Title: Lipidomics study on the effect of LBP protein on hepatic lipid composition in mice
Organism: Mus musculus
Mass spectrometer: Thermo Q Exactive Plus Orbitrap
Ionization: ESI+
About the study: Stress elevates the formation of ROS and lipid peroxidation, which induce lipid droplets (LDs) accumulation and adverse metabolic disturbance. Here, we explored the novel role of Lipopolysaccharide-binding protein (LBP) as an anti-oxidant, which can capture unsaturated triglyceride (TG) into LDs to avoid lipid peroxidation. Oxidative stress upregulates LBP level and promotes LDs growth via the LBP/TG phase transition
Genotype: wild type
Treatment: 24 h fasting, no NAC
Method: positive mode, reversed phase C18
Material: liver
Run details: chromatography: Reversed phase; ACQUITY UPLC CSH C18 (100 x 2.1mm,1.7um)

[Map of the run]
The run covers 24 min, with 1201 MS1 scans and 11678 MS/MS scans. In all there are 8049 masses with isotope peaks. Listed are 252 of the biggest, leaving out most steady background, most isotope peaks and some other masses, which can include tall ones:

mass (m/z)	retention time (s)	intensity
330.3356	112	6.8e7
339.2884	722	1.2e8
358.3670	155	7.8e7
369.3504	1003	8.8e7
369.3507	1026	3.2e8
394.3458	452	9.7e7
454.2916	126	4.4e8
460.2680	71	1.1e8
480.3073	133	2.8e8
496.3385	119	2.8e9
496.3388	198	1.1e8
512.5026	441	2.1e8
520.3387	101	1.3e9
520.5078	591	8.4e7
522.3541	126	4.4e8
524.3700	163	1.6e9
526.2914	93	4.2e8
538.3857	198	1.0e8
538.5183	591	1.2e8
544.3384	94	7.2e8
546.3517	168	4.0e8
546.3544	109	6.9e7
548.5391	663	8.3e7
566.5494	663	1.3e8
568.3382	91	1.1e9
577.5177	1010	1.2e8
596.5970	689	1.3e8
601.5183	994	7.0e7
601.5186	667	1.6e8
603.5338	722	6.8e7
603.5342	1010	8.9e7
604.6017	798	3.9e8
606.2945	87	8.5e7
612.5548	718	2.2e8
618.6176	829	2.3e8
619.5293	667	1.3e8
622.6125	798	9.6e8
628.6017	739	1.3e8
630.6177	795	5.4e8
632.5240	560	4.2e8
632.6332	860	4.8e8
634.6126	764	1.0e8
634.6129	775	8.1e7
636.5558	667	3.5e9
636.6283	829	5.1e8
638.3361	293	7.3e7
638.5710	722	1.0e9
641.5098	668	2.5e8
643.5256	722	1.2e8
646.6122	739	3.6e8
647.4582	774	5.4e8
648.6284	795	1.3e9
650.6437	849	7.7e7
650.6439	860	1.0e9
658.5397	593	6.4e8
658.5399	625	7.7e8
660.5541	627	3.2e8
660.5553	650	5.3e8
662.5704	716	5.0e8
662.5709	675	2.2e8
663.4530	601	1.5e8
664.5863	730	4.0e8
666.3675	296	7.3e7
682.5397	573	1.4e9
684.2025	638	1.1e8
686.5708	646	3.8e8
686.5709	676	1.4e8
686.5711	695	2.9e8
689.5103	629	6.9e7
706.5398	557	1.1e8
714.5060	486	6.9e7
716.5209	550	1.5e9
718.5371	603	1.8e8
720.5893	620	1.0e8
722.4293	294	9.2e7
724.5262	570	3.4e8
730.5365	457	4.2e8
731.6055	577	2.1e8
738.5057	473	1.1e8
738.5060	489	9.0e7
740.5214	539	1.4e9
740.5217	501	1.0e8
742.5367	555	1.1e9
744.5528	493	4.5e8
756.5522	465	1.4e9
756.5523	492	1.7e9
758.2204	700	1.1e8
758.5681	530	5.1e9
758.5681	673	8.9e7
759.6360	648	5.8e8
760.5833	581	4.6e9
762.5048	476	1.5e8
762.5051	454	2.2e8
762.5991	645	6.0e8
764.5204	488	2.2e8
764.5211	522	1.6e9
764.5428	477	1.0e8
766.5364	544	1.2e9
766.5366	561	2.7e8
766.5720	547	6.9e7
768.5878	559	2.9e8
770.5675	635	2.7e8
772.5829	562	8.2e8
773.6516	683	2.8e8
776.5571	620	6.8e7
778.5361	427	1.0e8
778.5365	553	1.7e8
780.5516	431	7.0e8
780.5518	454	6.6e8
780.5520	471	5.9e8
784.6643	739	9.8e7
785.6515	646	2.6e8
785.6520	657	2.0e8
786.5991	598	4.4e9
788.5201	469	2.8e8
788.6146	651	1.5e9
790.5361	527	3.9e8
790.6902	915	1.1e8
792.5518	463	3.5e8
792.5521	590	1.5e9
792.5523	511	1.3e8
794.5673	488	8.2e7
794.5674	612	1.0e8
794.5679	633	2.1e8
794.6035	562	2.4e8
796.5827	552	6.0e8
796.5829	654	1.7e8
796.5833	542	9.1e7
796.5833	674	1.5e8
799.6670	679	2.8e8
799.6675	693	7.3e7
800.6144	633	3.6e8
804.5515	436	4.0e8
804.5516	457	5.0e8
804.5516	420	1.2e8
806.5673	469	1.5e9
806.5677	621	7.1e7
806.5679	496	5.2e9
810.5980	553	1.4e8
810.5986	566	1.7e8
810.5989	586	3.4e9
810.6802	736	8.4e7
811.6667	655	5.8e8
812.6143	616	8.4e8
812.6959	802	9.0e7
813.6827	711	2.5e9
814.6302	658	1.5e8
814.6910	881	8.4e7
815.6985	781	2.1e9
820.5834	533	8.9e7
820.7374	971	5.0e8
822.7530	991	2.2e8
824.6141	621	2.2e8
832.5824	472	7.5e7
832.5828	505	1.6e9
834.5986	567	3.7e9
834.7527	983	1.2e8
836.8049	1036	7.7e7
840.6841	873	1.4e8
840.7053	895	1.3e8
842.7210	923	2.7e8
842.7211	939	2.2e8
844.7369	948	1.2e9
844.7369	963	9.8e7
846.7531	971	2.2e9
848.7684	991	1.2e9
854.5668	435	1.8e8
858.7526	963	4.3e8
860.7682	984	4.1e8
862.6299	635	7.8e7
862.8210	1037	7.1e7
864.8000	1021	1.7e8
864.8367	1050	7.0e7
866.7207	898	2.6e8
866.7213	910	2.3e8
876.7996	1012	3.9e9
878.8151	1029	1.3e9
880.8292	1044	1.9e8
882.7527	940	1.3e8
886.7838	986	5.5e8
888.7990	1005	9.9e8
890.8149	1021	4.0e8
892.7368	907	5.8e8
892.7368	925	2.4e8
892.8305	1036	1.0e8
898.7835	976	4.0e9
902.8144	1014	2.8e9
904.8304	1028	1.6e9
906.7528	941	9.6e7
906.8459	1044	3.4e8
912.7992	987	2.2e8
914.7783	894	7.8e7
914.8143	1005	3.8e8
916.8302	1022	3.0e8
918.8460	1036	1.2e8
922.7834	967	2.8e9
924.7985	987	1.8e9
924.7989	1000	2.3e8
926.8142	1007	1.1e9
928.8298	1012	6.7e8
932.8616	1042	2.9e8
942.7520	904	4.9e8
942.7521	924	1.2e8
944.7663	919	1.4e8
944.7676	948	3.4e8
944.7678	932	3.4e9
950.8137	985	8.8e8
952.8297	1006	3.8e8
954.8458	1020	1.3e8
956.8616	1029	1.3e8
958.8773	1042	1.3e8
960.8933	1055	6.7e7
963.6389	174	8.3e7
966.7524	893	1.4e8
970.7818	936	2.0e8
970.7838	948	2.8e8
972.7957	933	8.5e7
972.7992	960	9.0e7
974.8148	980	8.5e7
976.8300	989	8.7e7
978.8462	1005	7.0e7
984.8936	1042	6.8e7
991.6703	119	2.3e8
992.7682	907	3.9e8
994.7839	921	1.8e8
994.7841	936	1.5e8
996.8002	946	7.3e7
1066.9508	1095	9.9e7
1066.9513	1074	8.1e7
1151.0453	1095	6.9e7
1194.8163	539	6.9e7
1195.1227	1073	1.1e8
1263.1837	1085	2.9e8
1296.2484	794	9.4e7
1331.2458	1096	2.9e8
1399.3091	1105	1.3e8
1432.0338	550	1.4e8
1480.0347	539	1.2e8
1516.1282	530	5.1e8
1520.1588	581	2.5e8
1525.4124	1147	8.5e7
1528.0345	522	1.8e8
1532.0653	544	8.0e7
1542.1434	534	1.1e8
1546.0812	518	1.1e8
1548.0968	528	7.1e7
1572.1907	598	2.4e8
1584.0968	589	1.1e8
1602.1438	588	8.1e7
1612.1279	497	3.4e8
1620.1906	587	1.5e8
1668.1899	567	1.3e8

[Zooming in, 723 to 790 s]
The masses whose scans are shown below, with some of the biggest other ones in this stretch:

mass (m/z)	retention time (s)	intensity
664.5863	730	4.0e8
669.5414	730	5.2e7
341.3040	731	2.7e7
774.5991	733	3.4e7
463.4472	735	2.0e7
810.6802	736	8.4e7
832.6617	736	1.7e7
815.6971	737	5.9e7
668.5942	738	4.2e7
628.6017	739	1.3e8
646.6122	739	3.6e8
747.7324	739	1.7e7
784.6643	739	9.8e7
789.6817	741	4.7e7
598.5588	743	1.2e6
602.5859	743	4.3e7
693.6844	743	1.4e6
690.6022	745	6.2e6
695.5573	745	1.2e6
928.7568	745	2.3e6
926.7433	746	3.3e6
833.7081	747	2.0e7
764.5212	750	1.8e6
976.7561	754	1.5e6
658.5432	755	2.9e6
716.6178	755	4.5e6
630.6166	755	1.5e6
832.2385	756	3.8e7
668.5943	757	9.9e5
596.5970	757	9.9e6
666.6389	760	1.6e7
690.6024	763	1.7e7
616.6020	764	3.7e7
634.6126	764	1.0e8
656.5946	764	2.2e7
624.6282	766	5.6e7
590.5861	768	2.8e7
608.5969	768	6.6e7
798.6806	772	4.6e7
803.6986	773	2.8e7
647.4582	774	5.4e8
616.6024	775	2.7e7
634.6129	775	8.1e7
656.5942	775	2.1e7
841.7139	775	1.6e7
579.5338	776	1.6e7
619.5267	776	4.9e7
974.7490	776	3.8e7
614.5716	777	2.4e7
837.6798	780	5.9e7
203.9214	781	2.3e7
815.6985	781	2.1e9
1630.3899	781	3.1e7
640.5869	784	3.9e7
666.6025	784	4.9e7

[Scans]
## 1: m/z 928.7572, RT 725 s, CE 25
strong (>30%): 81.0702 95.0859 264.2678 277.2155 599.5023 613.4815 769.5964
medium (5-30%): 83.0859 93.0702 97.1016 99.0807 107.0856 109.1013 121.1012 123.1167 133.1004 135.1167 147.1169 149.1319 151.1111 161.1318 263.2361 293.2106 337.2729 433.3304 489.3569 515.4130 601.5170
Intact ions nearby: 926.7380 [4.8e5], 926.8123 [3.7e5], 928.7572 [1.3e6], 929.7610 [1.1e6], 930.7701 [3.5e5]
Ion formula probably C57H102NO8+.
Assigned peaks: 81.0702: C6H9+; 83.0859: C6H11+; 93.0702: C7H9+; 95.0859: C7H11+; 97.1016: C7H13+; 99.0807: C6H11O+; 107.0856: C8H11+; 109.1013: C8H13+; 121.1012: C9H13+; 123.1167: C9H15+; 133.1004: C10H13+; 135.1167: C10H15+; 147.1169: C11H15+; 149.1319: C11H17+; 151.1111: C10H15O+; 161.1318: C12H17+; 277.2155: C18H29O2+; 293.2106: C18H29O3+; 337.2729: C21H37O3+; 433.3304: C27H45O4+; 489.3569: C30H49O5+; 599.5023: C39H67O4+; 613.4815: C39H65O5+; 769.5964: C48H81O7+

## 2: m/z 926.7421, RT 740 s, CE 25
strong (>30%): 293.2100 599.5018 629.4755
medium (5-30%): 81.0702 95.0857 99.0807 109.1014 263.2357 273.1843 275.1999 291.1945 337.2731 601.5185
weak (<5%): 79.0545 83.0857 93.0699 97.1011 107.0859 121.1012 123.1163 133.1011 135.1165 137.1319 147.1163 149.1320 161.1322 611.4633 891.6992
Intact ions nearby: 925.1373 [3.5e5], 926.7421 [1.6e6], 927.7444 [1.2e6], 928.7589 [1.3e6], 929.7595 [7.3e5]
Ion formula probably C57H100NO8+.

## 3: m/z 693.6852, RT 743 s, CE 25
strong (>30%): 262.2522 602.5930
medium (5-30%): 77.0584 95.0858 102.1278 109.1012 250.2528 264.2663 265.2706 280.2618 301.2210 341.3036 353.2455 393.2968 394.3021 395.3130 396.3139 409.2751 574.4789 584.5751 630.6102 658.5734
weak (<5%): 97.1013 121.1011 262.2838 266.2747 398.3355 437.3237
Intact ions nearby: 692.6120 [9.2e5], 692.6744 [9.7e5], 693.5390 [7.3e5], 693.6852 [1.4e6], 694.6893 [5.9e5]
Probably Cer 44:2;O2, C44H85NO3, as [M+NH4]+.
Assigned peaks: 95.0858: C7H11+; 102.1278: C6H16N+; 109.1012: C8H13+; 250.2528: C17H32N+; 262.2522: C18H32N+

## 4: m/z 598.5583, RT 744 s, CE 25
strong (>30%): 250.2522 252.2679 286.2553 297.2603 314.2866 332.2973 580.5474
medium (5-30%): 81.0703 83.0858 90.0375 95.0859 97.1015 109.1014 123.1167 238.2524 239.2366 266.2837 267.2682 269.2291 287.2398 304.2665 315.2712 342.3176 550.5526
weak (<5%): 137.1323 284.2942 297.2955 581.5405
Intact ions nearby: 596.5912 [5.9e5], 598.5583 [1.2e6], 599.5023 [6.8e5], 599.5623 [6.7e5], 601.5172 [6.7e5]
Small ions: 123.1167 C9H15+, 109.1014 C8H13+, 97.1015 C7H13+, 95.0859 C7H11+, 83.0858 C6H11+, 81.0703 C6H9+. Tentative formulas, best first: C37H76NO2S+ 0.09.

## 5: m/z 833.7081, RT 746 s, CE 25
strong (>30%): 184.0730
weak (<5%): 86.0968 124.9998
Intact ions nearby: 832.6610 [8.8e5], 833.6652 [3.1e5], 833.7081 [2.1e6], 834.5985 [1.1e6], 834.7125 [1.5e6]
Probably SM 42:0;O3, C47H97N2O7P, as [M+H]+.
Assigned peaks: 86.0968: C5H12N+; 184.0730: C5H15NO4P+

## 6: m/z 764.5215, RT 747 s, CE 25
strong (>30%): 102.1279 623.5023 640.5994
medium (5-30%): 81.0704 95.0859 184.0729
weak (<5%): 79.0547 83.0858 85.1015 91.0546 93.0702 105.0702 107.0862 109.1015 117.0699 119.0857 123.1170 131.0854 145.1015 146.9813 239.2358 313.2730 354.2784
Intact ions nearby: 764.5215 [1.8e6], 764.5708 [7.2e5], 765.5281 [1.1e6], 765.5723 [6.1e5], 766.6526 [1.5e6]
Ion formula C43H75NO8P+; adduct and structure open.

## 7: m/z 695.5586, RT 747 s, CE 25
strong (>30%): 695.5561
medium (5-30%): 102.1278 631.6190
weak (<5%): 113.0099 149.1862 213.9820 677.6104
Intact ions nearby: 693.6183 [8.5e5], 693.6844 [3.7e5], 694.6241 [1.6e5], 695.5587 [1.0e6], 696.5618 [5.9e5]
Ion formula probably C43H76NaO5+. Another ion of the same compound would help confirm this.

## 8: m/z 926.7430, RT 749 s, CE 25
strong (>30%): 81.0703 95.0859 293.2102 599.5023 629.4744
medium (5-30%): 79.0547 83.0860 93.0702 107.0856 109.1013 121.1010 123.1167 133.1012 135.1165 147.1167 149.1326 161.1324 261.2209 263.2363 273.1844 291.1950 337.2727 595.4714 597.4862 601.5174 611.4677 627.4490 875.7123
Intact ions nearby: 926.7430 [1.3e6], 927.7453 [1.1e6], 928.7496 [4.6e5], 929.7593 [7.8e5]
Ion formula probably C57H100NO8+.
Assigned peaks: 79.0547: C6H7+; 81.0703: C6H9+; 83.0860: C6H11+; 93.0702: C7H9+; 95.0859: C7H11+; 107.0856: C8H11+; 109.1013: C8H13+; 121.1010: C9H13+; 123.1167: C9H15+; 133.1012: C10H13+; 135.1165: C10H15+; 147.1167: C11H15+; 149.1326: C11H17+; 161.1324: C12H17+; 261.2209: C18H29O+; 263.2363: C18H31O+; 273.1844: C18H25O2+; 291.1950: C18H27O3+; 337.2727: C21H37O3+; 595.4714: C39H63O4+; 597.4862: C39H65O4+; 599.5023: C39H67O4+; 601.5174: C39H69O4+; 611.4677: C39H63O5+; 627.4490: C38H61NO6+•

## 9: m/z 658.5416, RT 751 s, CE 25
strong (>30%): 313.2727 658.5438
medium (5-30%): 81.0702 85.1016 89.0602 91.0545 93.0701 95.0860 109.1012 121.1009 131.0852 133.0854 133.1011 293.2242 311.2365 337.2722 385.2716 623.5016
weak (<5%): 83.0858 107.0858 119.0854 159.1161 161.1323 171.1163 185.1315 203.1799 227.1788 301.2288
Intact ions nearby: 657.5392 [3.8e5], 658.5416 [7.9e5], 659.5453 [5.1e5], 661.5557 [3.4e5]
Ion formula C41H72NO5+; adduct and structure open.

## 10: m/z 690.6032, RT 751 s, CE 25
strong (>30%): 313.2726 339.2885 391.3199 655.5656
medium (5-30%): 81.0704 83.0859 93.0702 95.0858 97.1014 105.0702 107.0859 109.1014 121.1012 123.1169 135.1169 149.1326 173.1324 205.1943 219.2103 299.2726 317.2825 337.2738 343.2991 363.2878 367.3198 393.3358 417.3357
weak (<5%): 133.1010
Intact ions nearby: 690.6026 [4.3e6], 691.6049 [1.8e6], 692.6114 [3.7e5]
Lipid: DG 40:4 (C43H76O5, [M+NH4]+).
Assigned peaks: 81.0704: C6H9+; 83.0859: C6H11+; 93.0702: C7H9+; 95.0858: C7H11+; 97.1014: C7H13+; 105.0702: C8H9+; 107.0859: C8H11+; 109.1014: C8H13+; 121.1012: C9H13+; 123.1169: C9H15+; 133.1010: C10H13+; 135.1169: C10H15+; 149.1326: C11H17+; 173.1324: C13H17+; 219.2103: C16H27+; 299.2726: C22H35+; 337.2738: C21H37O3+; 339.2885: C21H39O3+; 343.2991: C24H39O+; 367.3198: C23H43O3+; 391.3199: C25H43O3+; 393.3358: C25H45O3+; 417.3357: C27H45O3+; 655.5656: C43H75O4+

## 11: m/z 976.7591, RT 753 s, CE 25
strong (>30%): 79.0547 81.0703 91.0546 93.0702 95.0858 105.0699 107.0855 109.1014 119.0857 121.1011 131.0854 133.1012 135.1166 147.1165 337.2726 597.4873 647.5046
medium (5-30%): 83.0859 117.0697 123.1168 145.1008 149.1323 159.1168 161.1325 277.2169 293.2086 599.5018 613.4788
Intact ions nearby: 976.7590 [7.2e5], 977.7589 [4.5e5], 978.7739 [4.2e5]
Small ions: 161.1325 C12H17+, 159.1168 C12H15+, 149.1323 C11H17+, 147.1165 C11H15+, 145.1008 C11H13+, 135.1166 C10H15+, 133.1012 C10H13+, 131.0854 C10H11+, 123.1168 C9H15+, 121.1011 C9H13+, 119.0857 C9H11+, 117.0697 C9H9+, 109.1014 C8H13+, 107.0855 C8H11+, 105.0699 C8H9+, 95.0858 C7H11+, 93.0702 C7H9+, 91.0546 C7H7+, 83.0859 C6H11+, 81.0703 C6H9+, 79.0547 C6H7+. Commonly read as 91.0546 (benzyl or tropylium), though other structures fit.

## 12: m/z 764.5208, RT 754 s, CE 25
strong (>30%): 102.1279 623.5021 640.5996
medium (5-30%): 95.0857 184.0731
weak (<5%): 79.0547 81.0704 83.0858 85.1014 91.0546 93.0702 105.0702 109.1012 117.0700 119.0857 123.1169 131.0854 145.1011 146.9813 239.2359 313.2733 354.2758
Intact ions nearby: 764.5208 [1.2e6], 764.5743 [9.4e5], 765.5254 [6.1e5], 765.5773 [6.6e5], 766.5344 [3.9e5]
Ion formula C43H75NO8P+; adduct and structure open.

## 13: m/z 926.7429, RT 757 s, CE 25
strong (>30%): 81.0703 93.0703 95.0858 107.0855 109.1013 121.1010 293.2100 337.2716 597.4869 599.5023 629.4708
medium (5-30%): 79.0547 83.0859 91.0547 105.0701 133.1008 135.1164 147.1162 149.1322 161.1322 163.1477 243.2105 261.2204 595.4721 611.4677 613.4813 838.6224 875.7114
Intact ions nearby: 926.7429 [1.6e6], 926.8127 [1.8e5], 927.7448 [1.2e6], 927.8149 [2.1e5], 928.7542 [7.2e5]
Ion formula probably C57H100NO8+. This scan alone may not settle the call.
Assigned peaks: 79.0547: C6H7+; 81.0703: C6H9+; 83.0859: C6H11+; 91.0547: C7H7+; 93.0703: C7H9+; 95.0858: C7H11+; 105.0701: C8H9+; 107.0855: C8H11+; 109.1013: C8H13+; 121.1010: C9H13+; 133.1008: C10H13+; 135.1164: C10H15+; 147.1162: C11H15+; 149.1322: C11H17+; 161.1322: C12H17+; 163.1477: C12H19+; 243.2105: C18H27+; 595.4721: C39H63O4+; 597.4869: C39H65O4+; 599.5023: C39H67O4+; 611.4677: C39H63O5+; 613.4813: C39H65O5+

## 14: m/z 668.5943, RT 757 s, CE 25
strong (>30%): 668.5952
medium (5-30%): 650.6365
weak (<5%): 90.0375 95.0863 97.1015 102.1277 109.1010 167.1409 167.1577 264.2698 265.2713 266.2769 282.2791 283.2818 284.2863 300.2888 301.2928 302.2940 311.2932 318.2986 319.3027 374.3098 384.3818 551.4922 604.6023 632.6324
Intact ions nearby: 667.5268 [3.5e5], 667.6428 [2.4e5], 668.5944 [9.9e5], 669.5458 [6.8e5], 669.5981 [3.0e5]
Ion formula C42H79NNaO3+; adduct and structure open. Another ion of the same compound would help confirm this.

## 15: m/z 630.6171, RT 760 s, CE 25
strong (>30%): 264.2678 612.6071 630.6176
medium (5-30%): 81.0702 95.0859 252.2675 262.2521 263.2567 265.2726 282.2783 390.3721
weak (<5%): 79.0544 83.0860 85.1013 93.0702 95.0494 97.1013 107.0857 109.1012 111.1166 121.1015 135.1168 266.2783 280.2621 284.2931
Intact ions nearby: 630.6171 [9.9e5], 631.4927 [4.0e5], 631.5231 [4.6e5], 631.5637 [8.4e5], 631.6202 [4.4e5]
Ion formula C42H80NO2+; adduct and structure open.
Assigned peaks: 81.0702: C6H9+; 83.0860: C6H11+; 95.0494: C6H7O+; 95.0859: C7H11+; 97.1013: C7H13+; 109.1012: C8H13+; 121.1015: C9H13+; 135.1168: C10H15+; 282.2783: C18H36NO+; 390.3721: C26H48NO+; 612.6071: C42H78NO+; 630.6176: C42H80NO2+ (precursor)

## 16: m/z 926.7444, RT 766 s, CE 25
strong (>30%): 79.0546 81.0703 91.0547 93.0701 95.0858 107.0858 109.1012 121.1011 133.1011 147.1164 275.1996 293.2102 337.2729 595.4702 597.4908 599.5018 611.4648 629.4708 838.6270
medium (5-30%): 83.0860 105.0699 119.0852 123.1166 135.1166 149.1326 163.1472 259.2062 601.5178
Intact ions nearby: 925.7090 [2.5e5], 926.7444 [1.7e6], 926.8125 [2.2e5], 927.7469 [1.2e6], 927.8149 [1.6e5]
Ion formula probably C57H100NO8+.
Assigned peaks: 79.0546: C6H7+; 81.0703: C6H9+; 83.0860: C6H11+; 91.0547: C7H7+; 93.0701: C7H9+; 95.0858: C7H11+; 105.0699: C8H9+; 107.0858: C8H11+; 109.1012: C8H13+; 119.0852: C9H11+; 121.1011: C9H13+; 123.1166: C9H15+; 133.1011: C10H13+; 135.1166: C10H15+; 147.1164: C11H15+; 149.1326: C11H17+; 259.2062: C18H27O+; 337.2729: C21H37O3+; 597.4908: C39H65O4+; 599.5018: C39H67O4+; 601.5178: C39H69O4+

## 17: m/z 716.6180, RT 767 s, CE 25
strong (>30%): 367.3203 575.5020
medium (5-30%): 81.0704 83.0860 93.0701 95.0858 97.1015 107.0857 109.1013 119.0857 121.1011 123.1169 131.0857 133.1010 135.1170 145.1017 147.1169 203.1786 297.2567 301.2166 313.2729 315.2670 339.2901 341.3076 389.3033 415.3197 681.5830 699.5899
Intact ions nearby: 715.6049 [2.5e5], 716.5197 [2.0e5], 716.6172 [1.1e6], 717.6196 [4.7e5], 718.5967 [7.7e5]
Ion formula C45H82NO5+; adduct and structure open. Likely class: Glycerolipids.
Assigned peaks: 81.0704: C6H9+; 83.0860: C6H11+; 93.0701: C7H9+; 95.0858: C7H11+; 97.1015: C7H13+; 107.0857: C8H11+; 109.1013: C8H13+; 119.0857: C9H11+; 121.1011: C9H13+; 123.1169: C9H15+; 131.0857: C10H11+; 133.1010: C10H13+; 135.1170: C10H15+; 145.1017: C11H13+; 147.1169: C11H15+; 301.2166: C20H29O2+; 313.2729: C19H37O3+; 339.2901: C21H39O3+; 341.3076: C24H39N+•; 367.3203: C23H43O3+; 415.3197: C27H43O3+; 575.5020: C37H67O4+; 681.5830: C45H77O4+

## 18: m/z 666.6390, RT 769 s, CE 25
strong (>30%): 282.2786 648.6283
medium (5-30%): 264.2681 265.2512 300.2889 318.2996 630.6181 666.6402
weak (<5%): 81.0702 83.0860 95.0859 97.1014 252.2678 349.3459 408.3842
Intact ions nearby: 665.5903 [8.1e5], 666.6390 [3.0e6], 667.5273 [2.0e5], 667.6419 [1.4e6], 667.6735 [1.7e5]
Tentatively the lipid Cer 42:1;O3 (C42H83NO4, [M+H]+).
Assigned peaks: 264.2681: C18H34N+; 282.2786: C18H36NO+; 300.2889: C18H38NO2+; 318.2996: C18H40NO3+; 630.6181: C42H80NO2+; 648.6283: C42H82NO3+; 666.6402: C42H84NO4+ (precursor)

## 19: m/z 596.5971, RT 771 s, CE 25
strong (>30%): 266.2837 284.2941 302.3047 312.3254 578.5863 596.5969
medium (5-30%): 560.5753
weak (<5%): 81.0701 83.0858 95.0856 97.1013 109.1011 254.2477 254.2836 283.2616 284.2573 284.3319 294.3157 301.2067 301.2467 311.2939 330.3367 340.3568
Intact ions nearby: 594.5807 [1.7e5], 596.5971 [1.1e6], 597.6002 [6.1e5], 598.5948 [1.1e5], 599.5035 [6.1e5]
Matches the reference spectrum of Cer 38:0;O2: C38H77NO3, ion [M+H]+. Only the total of carbons and double bonds is known.
Assigned peaks: 95.0856: C7H11+; 97.1013: C7H13+; 109.1011: C8H13+; 254.2836: C17H36N+; 266.2837: C18H36N+; 284.2941: C18H38NO+; 302.3047: C18H40NO2+; 312.3254: C20H42NO+; 340.3568: C22H46NO+; 560.5753: C38H74NO+; 578.5863: C38H76NO2+; 596.5969: C38H78NO3+ (precursor)

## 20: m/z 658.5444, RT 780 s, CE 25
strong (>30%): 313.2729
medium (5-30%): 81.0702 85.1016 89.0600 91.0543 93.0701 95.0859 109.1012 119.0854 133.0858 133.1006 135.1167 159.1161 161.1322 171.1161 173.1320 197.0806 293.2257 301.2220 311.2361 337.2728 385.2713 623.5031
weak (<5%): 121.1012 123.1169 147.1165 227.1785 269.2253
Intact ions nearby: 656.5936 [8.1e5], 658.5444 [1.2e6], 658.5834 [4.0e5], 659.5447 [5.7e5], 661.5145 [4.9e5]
Small ions: 173.1320 C13H17+, 161.1322 C12H17+, 135.1167 C10H15+, 119.0854 C9H11+, 109.1012 C8H13+, 95.0859 C7H11+, 93.0701 C7H9+, 91.0543 C7H7+, 89.0600 C4H9O2+, 85.1016 C6H13+, 81.0702 C6H9+.

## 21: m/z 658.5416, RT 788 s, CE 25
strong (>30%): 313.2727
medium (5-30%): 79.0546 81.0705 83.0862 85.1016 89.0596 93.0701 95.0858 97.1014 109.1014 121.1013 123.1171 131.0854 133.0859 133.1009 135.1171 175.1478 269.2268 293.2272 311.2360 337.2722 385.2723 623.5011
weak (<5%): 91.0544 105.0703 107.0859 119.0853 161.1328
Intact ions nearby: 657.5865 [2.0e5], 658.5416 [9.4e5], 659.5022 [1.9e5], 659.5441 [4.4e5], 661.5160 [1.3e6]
Ion formula C41H72NO5+; adduct and structure open.

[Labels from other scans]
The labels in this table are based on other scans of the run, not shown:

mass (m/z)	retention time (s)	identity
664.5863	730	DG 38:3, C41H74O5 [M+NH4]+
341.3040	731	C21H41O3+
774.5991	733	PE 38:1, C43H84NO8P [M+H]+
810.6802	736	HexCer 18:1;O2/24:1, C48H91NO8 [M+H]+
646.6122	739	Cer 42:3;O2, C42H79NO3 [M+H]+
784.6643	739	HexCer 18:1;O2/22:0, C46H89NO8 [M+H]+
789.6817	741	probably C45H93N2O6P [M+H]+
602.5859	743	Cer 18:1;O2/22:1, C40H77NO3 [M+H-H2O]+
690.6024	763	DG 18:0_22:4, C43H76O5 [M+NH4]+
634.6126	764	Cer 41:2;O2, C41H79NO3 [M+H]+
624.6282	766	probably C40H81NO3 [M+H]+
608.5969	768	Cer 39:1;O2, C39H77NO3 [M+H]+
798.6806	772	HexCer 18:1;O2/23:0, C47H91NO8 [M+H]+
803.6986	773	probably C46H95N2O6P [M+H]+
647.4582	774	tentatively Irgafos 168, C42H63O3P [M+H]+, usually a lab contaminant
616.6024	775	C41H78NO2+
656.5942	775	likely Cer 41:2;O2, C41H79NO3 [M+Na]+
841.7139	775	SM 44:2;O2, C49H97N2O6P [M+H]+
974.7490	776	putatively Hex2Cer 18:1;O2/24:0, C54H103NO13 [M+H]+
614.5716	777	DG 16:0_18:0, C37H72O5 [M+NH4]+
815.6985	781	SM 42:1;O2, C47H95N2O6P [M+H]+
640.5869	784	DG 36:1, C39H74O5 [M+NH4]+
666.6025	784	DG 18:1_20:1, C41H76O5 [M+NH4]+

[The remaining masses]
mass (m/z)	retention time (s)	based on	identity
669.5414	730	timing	probably [M+Na]+ of the molecule that gives 664.5863 (DG 38:3)
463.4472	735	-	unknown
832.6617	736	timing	probably [M+Na]+ of the molecule that gives 810.6802 (HexCer 18:1;O2/24:1)
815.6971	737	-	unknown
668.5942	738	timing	probably [M+Na]+ of the molecule that gives 646.6122 (Cer 42:3;O2)
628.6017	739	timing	probably [M+H-H2O]+ of the molecule that gives 646.6122 (Cer 42:3;O2)
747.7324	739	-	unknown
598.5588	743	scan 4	unknown
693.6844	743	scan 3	likely Cer 44:2;O2, C44H85NO3 [M+NH4]+
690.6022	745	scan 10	DG 40:4, C43H76O5 [M+NH4]+
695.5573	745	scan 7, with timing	probably [M+Na]+ of the molecule that gives 690.6022 (DG 40:4)
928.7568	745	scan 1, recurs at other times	tentatively C57H102NO8+ (perhaps background, or a peak's tail)
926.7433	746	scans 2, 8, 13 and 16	tentatively C57H100NO8+
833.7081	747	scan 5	likely SM 42:0;O3, C47H97N2O7P [M+H]+
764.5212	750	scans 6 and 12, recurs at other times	probably C43H75NO8P+ (perhaps background, or a peak's tail)
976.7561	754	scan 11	unknown
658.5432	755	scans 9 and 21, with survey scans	probably an isotope peak of 657.5421, and not the ion that its scan alone suggests
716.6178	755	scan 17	C45H82NO5+
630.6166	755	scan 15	C42H80NO2+
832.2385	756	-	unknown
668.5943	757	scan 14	probably C42H79NNaO3+
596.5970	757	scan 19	putatively Cer 38:0;O2, C38H77NO3 [M+H]+
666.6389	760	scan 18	tentatively Cer 42:1;O3, C42H83NO4 [M+H]+
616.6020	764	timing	probably [M+H-H2O]+ of the molecule that gives 634.6126 (Cer 41:2;O2)
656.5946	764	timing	probably [M+Na]+ of the molecule that gives 634.6126 (Cer 41:2;O2)
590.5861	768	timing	probably [M+H-H2O]+ of the molecule that gives 608.5969 (Cer 39:1;O2)
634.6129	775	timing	probably [M+H]+ of the molecule that gives 656.5942 (likely Cer 41:2;O2)
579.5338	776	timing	probably [M+H-H2O]+ of the molecule that gives 614.5716 (DG 16:0_18:0)
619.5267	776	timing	probably [M+Na]+ of the molecule that gives 614.5716 (DG 16:0_18:0)
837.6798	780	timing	probably [M+Na]+ of the molecule that gives 815.6985 (SM 42:1;O2)
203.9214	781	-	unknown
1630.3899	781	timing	probably [2M+H]+ of the molecule that gives 815.6985 (SM 42:1;O2)

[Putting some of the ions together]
- At 730 s, 2 masses probably come from one molecule, DG 38:3 (C41H74O5): 664.5863 [M+NH4]+ and 669.5414 [M+Na]+.
- At 736 s, 2 masses probably come from one molecule, HexCer 18:1;O2/24:1 (C48H91NO8): 810.6802 [M+H]+ and 832.6617 [M+Na]+.
- At 739 s, 3 masses probably come from one molecule, Cer 42:3;O2 (C42H79NO3): 646.6122 [M+H]+, 668.5942 [M+Na]+ and 628.6017 [M+H-H2O]+.
- At 745 s, 2 masses probably come from one molecule, DG 40:4 (C43H76O5): 690.6022 [M+NH4]+ and 695.5573 [M+Na]+.
- At 764 s, 3 masses probably come from one molecule, Cer 41:2;O2 (C41H79NO3): 634.6126 [M+H]+, 656.5946 [M+Na]+ and 616.6020 [M+H-H2O]+.
- At 768 s, 2 masses probably come from one molecule, Cer 39:1;O2 (C39H77NO3): 608.5969 [M+H]+ and 590.5861 [M+H-H2O]+.
- At 775 s, 2 masses probably come from one molecule, likely Cer 41:2;O2 (C41H79NO3): 656.5942 [M+Na]+ and 634.6129 [M+H]+.
- At 777 s, 3 masses probably come from one molecule, DG 16:0_18:0 (C37H72O5): 614.5716 [M+NH4]+, 619.5267 [M+Na]+ and 579.5338 [M+H-H2O]+.
- At 781 s, 3 masses probably come from one molecule, SM 42:1;O2 (C47H95N2O6P): 815.6985 [M+H]+, 837.6798 [M+Na]+ and 1630.3899 [2M+H]+.